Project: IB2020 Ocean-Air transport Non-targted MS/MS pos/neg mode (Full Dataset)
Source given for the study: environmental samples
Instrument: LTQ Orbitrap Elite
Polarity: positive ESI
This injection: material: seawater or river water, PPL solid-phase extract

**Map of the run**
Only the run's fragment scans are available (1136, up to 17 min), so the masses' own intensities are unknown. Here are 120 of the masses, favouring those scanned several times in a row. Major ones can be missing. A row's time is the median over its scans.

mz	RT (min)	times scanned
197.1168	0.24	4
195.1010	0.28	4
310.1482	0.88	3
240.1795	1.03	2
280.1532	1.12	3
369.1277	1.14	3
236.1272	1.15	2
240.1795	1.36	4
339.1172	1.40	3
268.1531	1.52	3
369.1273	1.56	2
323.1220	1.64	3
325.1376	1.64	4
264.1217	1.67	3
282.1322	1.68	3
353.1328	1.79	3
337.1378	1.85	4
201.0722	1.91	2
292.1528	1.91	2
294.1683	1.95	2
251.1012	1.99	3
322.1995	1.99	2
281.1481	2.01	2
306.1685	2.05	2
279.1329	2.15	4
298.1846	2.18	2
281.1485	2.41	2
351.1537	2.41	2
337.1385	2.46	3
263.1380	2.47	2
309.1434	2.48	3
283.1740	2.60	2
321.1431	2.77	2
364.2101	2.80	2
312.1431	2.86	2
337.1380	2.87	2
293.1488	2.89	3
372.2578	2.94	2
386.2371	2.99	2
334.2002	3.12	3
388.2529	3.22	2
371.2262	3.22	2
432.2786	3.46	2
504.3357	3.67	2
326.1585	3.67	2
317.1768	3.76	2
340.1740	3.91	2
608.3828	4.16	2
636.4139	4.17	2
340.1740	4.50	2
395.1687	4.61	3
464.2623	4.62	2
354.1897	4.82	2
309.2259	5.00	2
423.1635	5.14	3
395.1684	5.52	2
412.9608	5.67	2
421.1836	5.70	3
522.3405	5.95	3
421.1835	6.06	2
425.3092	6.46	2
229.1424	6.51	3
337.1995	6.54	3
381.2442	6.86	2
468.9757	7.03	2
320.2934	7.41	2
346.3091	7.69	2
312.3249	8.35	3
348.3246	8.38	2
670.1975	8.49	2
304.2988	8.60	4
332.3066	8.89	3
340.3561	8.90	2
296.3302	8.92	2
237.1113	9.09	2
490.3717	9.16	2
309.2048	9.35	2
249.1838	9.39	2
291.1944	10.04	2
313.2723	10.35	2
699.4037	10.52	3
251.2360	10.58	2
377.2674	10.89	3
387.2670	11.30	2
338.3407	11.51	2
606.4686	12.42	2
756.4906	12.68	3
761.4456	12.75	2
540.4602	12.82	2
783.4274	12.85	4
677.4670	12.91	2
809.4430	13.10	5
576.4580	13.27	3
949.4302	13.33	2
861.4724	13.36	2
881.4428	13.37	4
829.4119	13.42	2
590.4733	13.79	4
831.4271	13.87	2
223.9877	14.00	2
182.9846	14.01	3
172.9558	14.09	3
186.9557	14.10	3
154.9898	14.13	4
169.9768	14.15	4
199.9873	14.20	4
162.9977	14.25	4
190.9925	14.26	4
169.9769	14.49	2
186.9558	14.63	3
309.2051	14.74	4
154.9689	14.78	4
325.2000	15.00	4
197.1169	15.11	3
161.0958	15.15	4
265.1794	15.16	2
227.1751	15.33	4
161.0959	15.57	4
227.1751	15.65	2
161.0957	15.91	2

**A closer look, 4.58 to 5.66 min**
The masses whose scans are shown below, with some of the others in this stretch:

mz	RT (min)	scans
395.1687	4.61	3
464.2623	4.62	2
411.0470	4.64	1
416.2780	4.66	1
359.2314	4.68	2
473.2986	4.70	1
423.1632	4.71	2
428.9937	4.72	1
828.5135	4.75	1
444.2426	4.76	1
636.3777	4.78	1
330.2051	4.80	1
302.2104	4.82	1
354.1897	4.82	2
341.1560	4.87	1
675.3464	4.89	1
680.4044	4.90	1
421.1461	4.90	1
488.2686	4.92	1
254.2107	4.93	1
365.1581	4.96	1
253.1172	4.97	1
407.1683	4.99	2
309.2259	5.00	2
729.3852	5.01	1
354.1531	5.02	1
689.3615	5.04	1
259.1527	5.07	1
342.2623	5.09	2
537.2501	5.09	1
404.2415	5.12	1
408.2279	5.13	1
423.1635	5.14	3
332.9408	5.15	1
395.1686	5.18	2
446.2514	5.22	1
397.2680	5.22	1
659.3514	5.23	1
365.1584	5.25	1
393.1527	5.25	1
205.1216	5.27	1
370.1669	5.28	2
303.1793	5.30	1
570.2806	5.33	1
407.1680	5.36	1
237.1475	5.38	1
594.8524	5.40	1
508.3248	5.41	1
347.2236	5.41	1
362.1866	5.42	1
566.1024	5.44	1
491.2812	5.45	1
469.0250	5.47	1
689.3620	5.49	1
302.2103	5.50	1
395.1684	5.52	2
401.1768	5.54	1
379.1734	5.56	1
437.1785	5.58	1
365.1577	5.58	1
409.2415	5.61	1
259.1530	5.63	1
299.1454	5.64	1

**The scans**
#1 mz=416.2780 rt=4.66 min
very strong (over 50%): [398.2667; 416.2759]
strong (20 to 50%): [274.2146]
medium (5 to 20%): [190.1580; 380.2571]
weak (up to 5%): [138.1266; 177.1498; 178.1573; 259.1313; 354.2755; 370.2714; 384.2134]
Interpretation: C25H38NO4+; most likely C25H37NO4 as [M+H]+. No structure assigned.
Peak formulas, by exact mass:
- 416.2759 C25H38NO4+ (precursor)
- 398.2667 C25H36NO3+
- 370.2714 C24H36NO2+
- 274.2146 C18H28NO+
- 259.1313 C16H19O3+
- 190.1580 C13H20N+
- 138.1266 C9H16N+

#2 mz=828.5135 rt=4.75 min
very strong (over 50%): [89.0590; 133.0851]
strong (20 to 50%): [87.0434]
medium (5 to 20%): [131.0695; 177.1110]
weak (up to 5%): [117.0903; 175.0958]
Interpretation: Tentatively OCCOCCOCCOCCOCCOCCOCCOCCOCCOCCOCCOCCOCCOCCOCCOCCOCCOCCO (C36H74O19, [M+NH4]+). Class: Organooxygen compounds.
Peak formulas, by exact mass:
- 177.1110 C8H17O4+
- 133.0851 C6H13O3+
- 131.0695 C6H11O3+
- 89.0590 C4H9O2+
- 87.0434 C4H7O2+
Chance of each structure for C36H74O19 [M+NH4]+:
- OCCOCCOCCOCCOCCOCCOCCOCCOCCOCCOCCOCCOCCOCCOCCOCCOCCOCCO: 70%
- something else: 30%

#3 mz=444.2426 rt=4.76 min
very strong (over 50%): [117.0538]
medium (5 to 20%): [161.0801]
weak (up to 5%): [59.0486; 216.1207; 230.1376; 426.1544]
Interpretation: C18H38NO11+; most likely C18H34O11 as [M+NH4]+. No structure assigned. Class: Carboxylic acids and derivatives.
Peak formulas, by exact mass:
- 230.1376 C11H20NO4+
- 161.0801 C7H13O4+
- 117.0538 C5H9O3+
Chance of each structure for C18H34O11 [M+NH4]+:
- COC(=O)COCCOCCOCCOCCOCCOCCOCC(=O)OC: 46%
- O=C(O)CCOCCOCCOCCOCCOCCOCCOCCC(=O)O: 5%
- something else: 49%

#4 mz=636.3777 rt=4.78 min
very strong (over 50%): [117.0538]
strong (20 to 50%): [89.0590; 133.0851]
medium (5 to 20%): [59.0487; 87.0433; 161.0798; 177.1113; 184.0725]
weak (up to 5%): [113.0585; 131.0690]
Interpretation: [M+NH4]+ of C27H54O15, probably COC(=O)COCCOCCOCCOCCOCCOCCOCCOCCOCCOCCOCCOCCO. Class: Carboxylic acids and derivatives.
Peak formulas, by exact mass:
- 177.1113 C8H17O4+
- 161.0798 C7H13O4+
- 133.0851 C6H13O3+
- 131.0690 C6H11O3+
- 117.0538 C5H9O3+
- 89.0590 C4H9O2+
- 87.0433 C4H7O2+
- 59.0487 C3H7O+
Chance of each structure for C27H54O15 [M+NH4]+:
- COC(=O)COCCOCCOCCOCCOCCOCCOCCOCCOCCOCCOCCOCCO: 74%
- O=C(O)CCOCCOCCOCCOCCOCCOCCOCCOCCOCCOCCOCCOCCO: 6%
- something else: 20%

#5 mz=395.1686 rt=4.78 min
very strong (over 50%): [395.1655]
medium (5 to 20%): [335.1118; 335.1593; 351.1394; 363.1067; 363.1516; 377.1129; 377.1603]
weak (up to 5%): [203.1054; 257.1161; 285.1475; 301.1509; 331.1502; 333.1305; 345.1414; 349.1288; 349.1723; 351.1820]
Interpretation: The ion is C20H27O8+. A better scan would help confirm this.

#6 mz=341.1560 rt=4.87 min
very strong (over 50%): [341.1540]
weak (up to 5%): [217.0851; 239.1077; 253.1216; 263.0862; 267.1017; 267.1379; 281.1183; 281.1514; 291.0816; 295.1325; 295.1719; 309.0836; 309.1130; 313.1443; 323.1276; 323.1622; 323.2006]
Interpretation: Best ion formula, uncertain: C15H26NaO7+. Another ion of the same compound would help confirm this.

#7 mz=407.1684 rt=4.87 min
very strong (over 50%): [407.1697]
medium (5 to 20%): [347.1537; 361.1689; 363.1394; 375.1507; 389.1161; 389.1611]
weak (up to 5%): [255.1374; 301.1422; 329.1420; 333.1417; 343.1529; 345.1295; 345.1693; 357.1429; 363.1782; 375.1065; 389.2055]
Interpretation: Precursor loses CO2 to 363.1782. Formula: undetermined. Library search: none.

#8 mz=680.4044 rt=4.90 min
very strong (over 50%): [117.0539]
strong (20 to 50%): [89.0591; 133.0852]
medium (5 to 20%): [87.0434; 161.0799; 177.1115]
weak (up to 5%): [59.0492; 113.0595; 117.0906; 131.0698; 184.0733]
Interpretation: Tentatively COC(=O)COCCOCCOCCOCCOCCOCCOCCOCCOCCOCCOCCOCCOCCO (C29H58O16, [M+NH4]+). Class: Carboxylic acids and derivatives.
Peak formulas, by exact mass:
- 177.1115 C8H17O4+
- 161.0799 C7H13O4+
- 133.0852 C6H13O3+
- 117.0539 C5H9O3+
- 89.0591 C4H9O2+
- 87.0434 C4H7O2+
- 59.0492 C3H7O+
Chance of each structure for C29H58O16 [M+NH4]+:
- COC(=O)COCCOCCOCCOCCOCCOCCOCCOCCOCCOCCOCCOCCOCCO: 68%
- O=C(O)CCOCCOCCOCCOCCOCCOCCOCCOCCOCCOCCOCCOCCOCCO: 3%
- something else: 29%

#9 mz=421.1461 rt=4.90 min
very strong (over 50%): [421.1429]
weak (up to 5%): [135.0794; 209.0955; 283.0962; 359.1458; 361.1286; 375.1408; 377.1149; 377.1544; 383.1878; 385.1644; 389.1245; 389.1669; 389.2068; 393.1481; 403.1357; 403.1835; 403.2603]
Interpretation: Precursor loses CO2 to 377.1544, CH2O2 to 375.1408. By mass alone: 135.0794 C9H11O+. Formula: undetermined. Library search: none.

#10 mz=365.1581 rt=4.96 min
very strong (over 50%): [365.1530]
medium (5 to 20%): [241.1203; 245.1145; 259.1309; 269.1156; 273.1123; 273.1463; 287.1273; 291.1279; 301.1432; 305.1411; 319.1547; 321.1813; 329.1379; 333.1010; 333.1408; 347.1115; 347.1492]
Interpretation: Formula: undetermined. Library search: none.

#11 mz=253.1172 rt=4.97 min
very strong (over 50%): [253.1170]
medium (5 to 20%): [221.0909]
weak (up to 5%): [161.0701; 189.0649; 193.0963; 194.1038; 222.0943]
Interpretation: C12H17N2O4+; most likely C12H16N2O4 as [M+H]+. No structure assigned. Class: Benzene and substituted derivatives.
Peak formulas, by exact mass:
- 253.1170 C12H17N2O4+ (precursor)
- 221.0909 C11H13N2O3+
- 194.1038 C10H14N2O2+•
- 193.0963 C10H13N2O2+
- 189.0649 C10H9N2O2+
- 161.0701 C9H9N2O+
Chance of each structure for C12H16N2O4 [M+H]+:
- COC(=O)Nc1cc(C)c(NC(=O)OC)cc1C (in silico): 11%
- methyl 3-[5-(3-methoxy-3-oxopropyl)pyrazin-2-yl]propanoate, COC(=O)CCc1cnc(CCC(=O)OC)cn1: 7%
- COC(=O)CCc1cnc(CCC(=O)OC)nc1: 3%
- something else: 79%

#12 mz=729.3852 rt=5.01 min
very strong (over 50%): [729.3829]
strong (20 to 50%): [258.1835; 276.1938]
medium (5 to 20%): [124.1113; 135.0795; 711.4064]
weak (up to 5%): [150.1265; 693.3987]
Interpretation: Best ion formula, uncertain: C31H62NaO17+. A better scan would help confirm this.

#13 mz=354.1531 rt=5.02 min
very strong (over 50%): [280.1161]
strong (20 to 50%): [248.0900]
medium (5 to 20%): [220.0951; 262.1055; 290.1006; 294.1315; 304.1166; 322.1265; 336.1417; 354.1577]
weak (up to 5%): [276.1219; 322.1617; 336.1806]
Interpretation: C17H24NO7+; most likely C17H23NO7 as [M+H]+. No structure assigned.
Peak formulas, by exact mass:
- 336.1417 C17H22NO6+
- 322.1265 C16H20NO6+
- 304.1166 C16H18NO5+
- 294.1315 C15H20NO5+
- 290.1006 C15H16NO5+
- 280.1161 C14H18NO5+
- 276.1219 C15H18NO4+
- 262.1055 C14H16NO4+
- 248.0900 C13H14NO4+
- 220.0951 C12H14NO3+

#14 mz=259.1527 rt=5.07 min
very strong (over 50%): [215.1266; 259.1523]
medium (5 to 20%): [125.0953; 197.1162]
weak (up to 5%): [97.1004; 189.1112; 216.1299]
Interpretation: [M+H]+ of C13H22O5; a weak lead is 1,4,7-trioxacyclohexadecane-8,16-dione, O=C1CCCCCCCC(=O)OCCOCCO1 or something close to it.
Peak formulas, by exact mass:
- 259.1523 C13H23O5+ (precursor)
- 215.1266 C11H19O4+
- 197.1162 C11H17O3+
- 125.0953 C8H13O+
- 97.1004 C7H13+
Chance of each structure:
- 1,4,7-trioxacyclohexadecane-8,16-dione, O=C1CCCCCCCC(=O)OCCOCCO1 as [M+H]+: 36%
- 9-[2-(2-hydroxyethoxy)ethoxy]-9-oxononanoic acid, O=C(O)CCCCCCCC(=O)OCCOCCO as [M+H-H2O]+: 5%
- bis(2-hydroxyethyl) nonanedioate, O=C(CCCCCCCC(=O)OCCO)OCCO as [M+H-H2O]+: 4%
- something else: 55%

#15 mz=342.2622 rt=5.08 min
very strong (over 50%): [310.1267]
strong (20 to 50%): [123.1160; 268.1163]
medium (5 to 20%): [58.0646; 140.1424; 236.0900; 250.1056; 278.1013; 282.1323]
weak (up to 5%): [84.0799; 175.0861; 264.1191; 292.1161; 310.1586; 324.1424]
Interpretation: By mass alone: 140.1424 C9H18N+, 123.1160 C9H15+, 58.0646 C3H8N+. Formula: undetermined. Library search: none.

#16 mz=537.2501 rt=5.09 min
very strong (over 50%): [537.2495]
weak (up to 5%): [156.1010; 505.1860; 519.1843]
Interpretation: The ion is C22H42NaO13+. Another ion of the same compound would help confirm this.

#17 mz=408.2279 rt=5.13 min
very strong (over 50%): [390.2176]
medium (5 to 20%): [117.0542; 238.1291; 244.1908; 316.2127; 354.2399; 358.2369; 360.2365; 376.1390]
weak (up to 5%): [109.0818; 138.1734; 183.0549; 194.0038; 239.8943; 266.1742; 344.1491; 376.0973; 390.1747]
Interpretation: C23H35ClNO3+; most likely C23H34ClNO3 as [M+H]+. No structure assigned. A better scan would help confirm this.
Peak formulas, by exact mass:
- 390.2176 C23H33ClNO2+
- 354.2399 C23H32NO2+
- 266.1742 C15H24NO3+
- 117.0542 C5H9O3+
Chance of each structure for C23H34ClNO3 [M+H]+:
- Pinnarine, CC1=CCC2CCCC3(CCCC3C(C)C=CC(O)C=C(Cl)CCOC1=O)N2: 8%
- CCCCCC(O)c1ccc(N2CCC(Cl)C2CC=CCCCC(=O)O)cc1: 6%
- something else: 86%

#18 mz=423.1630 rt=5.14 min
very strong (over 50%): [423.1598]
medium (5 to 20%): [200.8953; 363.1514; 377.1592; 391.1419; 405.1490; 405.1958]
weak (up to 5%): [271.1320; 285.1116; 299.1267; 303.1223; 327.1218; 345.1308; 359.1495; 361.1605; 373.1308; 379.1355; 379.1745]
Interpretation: Best ion formula, uncertain: C21H27O9+.

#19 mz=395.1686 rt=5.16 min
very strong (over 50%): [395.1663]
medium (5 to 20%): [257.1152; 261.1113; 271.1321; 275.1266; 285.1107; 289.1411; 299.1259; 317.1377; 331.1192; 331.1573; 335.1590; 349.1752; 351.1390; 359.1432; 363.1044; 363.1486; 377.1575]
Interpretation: C20H27O8+; most likely C20H26O8 as [M+H]+. No structure assigned.
Peak formulas, by exact mass:
- 395.1663 C20H27O8+ (precursor)
- 377.1575 C20H25O7+
- 299.1259 C18H19O4+
- 289.1411 C17H21O4+
- 285.1107 C17H17O4+
- 275.1266 C16H19O4+
- 261.1113 C15H17O4+
- 257.1152 C16H17O3+

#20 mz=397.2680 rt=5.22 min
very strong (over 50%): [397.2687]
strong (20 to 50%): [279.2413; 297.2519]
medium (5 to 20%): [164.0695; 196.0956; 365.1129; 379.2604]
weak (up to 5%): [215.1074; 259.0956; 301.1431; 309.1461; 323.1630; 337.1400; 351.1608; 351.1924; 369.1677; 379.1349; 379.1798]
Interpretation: Best ion formula, uncertain: C21H37N2O5+. A better scan would help confirm this.
Peak formulas, by exact mass:
- 397.2687 C21H37N2O5+ (precursor)
- 297.2519 C17H33N2O2+
- 279.2413 C17H31N2O+
- 196.0956 C10H14NO3+
- 164.0695 C9H10NO2+

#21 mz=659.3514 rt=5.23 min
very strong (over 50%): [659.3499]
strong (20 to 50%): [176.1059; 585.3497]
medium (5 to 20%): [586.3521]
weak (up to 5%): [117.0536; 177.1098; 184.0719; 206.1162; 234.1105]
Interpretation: Precursor loses C2H2O3 to 585.3497. By mass alone: 117.0536 C5H9O3+. Formula: undetermined. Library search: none.

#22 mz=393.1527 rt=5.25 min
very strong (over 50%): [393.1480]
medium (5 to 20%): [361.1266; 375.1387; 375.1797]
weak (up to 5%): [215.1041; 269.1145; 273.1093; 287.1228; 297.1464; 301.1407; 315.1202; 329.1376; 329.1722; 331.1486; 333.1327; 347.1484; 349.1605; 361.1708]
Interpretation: Precursor loses CH4O to 361.1266. Formula: undetermined. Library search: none.

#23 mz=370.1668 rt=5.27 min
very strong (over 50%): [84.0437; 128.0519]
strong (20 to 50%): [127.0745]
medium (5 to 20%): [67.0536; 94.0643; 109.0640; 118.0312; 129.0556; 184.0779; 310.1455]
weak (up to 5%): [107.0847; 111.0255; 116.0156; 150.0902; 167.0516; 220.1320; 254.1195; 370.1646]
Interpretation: C18H28NO5S+; most likely C18H27NO5S as [M+H]+. No structure assigned.
Peak formulas, by exact mass:
- 370.1646 C18H28NO5S+ (precursor)
- 310.1455 C16H24NO3S+
- 254.1195 C13H20NO2S+
- 220.1320 C13H18NO2+
- 184.0779 C9H14NOS+
- 167.0516 C9H11OS+
- 128.0519 C6H10NS+
- 127.0745 C7H11O2+
- 118.0312 C4H8NOS+
- 116.0156 C4H6NOS+
- 109.0640 C7H9O+
- 94.0643 C6H8N+
- 84.0437 C4H6NO+
- 67.0536 C5H7+

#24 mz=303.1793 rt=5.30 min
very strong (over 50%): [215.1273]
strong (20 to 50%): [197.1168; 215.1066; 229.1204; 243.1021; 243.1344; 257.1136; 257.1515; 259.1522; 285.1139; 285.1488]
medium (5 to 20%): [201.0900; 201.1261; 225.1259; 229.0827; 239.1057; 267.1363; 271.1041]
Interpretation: The ion is C15H27O6+. A better scan would help confirm this.

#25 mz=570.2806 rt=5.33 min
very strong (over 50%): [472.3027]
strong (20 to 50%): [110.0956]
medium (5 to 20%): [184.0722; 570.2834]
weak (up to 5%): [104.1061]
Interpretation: Precursor loses H3PO4 to 472.3027. By mass alone: 110.0956 C7H12N+. Formula: undetermined. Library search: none.

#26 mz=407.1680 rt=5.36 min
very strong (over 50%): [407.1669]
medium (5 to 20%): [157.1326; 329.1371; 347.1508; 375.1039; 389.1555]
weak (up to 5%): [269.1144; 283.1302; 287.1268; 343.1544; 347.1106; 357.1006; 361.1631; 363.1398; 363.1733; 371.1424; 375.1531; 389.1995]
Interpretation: Best ion formula, uncertain: C21H27O8+.

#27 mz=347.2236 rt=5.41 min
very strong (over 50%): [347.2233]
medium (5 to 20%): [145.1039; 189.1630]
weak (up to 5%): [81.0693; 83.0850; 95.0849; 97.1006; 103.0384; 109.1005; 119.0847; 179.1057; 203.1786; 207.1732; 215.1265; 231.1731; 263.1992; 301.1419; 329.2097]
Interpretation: Formula C18H34O4S ([M+H]+), rings plus double bonds: 2. No structure assigned.
Peak formulas, by exact mass:
- 347.2233 C18H35O4S+ (precursor)
- 263.1992 C17H27O2+
- 231.1731 C16H23O+
- 215.1265 C11H19O4+
- 207.1732 C14H23O+
- 203.1786 C15H23+
- 189.1630 C14H21+
- 179.1057 C11H15O2+
- 145.1039 C8H17S+
- 119.0847 C9H11+
- 109.1005 C8H13+
- 103.0384 C4H7O3+
- 97.1006 C7H13+
- 95.0849 C7H11+
- 83.0850 C6H11+
- 81.0693 C6H9+

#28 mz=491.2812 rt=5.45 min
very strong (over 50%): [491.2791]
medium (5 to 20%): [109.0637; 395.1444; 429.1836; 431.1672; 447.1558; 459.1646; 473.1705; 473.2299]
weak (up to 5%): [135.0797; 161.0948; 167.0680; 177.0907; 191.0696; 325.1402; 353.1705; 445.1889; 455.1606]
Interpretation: Best ion formula, uncertain: C22H44NaO10+. Another ion of the same compound would help confirm this.

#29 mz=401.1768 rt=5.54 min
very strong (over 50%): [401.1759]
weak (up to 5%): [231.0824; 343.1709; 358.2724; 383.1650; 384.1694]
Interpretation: Best ion formula, uncertain: C17H30NaO9+.
Peak formulas, by exact mass:
- 401.1759 C17H30NaO9+ (precursor)
- 383.1650 C17H28NaO8+
- 343.1709 C15H28NaO7+
- 231.0824 C8H16NaO6+

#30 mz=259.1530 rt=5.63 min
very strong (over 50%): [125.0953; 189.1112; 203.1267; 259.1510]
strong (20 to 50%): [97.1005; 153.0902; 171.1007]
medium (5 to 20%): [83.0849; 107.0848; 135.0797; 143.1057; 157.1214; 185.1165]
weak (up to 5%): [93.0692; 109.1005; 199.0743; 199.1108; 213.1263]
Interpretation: The ion is C13H23O5+.
Peak formulas, by exact mass:
- 259.1510 C13H23O5+ (precursor)
- 203.1267 C10H19O4+
- 189.1112 C9H17O4+
- 185.1165 C10H17O3+
- 171.1007 C9H15O3+
- 157.1214 C9H17O2+
- 153.0902 C9H13O2+
- 143.1057 C8H15O2+
- 135.0797 C9H11O+
- 125.0953 C8H13O+
- 107.0848 C8H11+
- 97.1005 C7H13+
- 83.0849 C6H11+

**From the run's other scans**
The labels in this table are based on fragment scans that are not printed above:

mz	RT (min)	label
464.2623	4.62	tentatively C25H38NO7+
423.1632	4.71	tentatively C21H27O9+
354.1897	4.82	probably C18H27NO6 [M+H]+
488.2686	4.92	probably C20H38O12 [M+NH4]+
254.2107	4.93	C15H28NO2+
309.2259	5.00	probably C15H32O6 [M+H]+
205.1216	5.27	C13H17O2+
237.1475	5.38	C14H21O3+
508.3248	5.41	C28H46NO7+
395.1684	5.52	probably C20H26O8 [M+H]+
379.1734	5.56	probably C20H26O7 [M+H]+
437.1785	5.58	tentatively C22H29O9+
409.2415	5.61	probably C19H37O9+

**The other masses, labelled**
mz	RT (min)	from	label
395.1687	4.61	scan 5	probably C20H27O8+
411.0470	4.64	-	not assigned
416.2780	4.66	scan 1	probably C25H37NO4 [M+H]+
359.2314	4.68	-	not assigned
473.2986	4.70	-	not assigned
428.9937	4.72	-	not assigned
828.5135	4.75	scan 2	tentatively OCCOCCOCCOCCOCCOCCOCCOCCOCCOCCOCCOCCOCCOCCOCCOCCOCCOCCO, C36H74O19 [M+NH4]+, usually a lab contaminant
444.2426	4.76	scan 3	probably C18H34O11 [M+NH4]+
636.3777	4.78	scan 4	likely COC(=O)COCCOCCOCCOCCOCCOCCOCCOCCOCCOCCOCCOCCO, C27H54O15 [M+NH4]+, usually a lab contaminant
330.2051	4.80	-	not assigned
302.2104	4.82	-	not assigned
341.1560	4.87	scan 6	tentatively C15H26NaO7+
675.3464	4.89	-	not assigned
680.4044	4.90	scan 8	tentatively COC(=O)COCCOCCOCCOCCOCCOCCOCCOCCOCCOCCOCCOCCOCCO, C29H58O16 [M+NH4]+, usually a lab contaminant
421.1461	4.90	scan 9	not assigned
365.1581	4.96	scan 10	not assigned
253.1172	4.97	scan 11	probably C12H16N2O4 [M+H]+
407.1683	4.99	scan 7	not assigned
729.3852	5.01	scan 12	tentatively C31H62NaO17+
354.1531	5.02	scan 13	probably C17H23NO7 [M+H]+
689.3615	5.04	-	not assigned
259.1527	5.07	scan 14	tentatively 1,4,7-trioxacyclohexadecane-8,16-dione or an isomer, C13H22O5 [M+H]+, usually a lab contaminant
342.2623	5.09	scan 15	not assigned
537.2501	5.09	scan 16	probably C22H42NaO13+
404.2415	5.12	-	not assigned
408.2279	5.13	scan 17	probably C23H34ClNO3 [M+H]+
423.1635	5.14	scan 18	tentatively C21H27O9+
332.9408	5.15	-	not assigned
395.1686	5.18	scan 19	probably C20H26O8 [M+H]+
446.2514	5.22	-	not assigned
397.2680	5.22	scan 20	tentatively C21H37N2O5+
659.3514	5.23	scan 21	not assigned
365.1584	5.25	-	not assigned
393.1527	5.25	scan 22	not assigned
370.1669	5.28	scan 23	probably C18H27NO5S [M+H]+
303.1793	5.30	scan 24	probably C15H27O6+
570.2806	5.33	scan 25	not assigned
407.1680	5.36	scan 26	tentatively C21H27O8+
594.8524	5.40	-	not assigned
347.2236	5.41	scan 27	probably C18H34O4S [M+H]+
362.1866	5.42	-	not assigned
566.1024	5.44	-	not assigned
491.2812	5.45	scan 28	tentatively C22H44NaO10+
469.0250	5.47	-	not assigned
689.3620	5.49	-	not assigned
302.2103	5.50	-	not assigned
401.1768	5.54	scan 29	tentatively C17H30NaO9+
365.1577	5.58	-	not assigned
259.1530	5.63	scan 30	C13H23O5+
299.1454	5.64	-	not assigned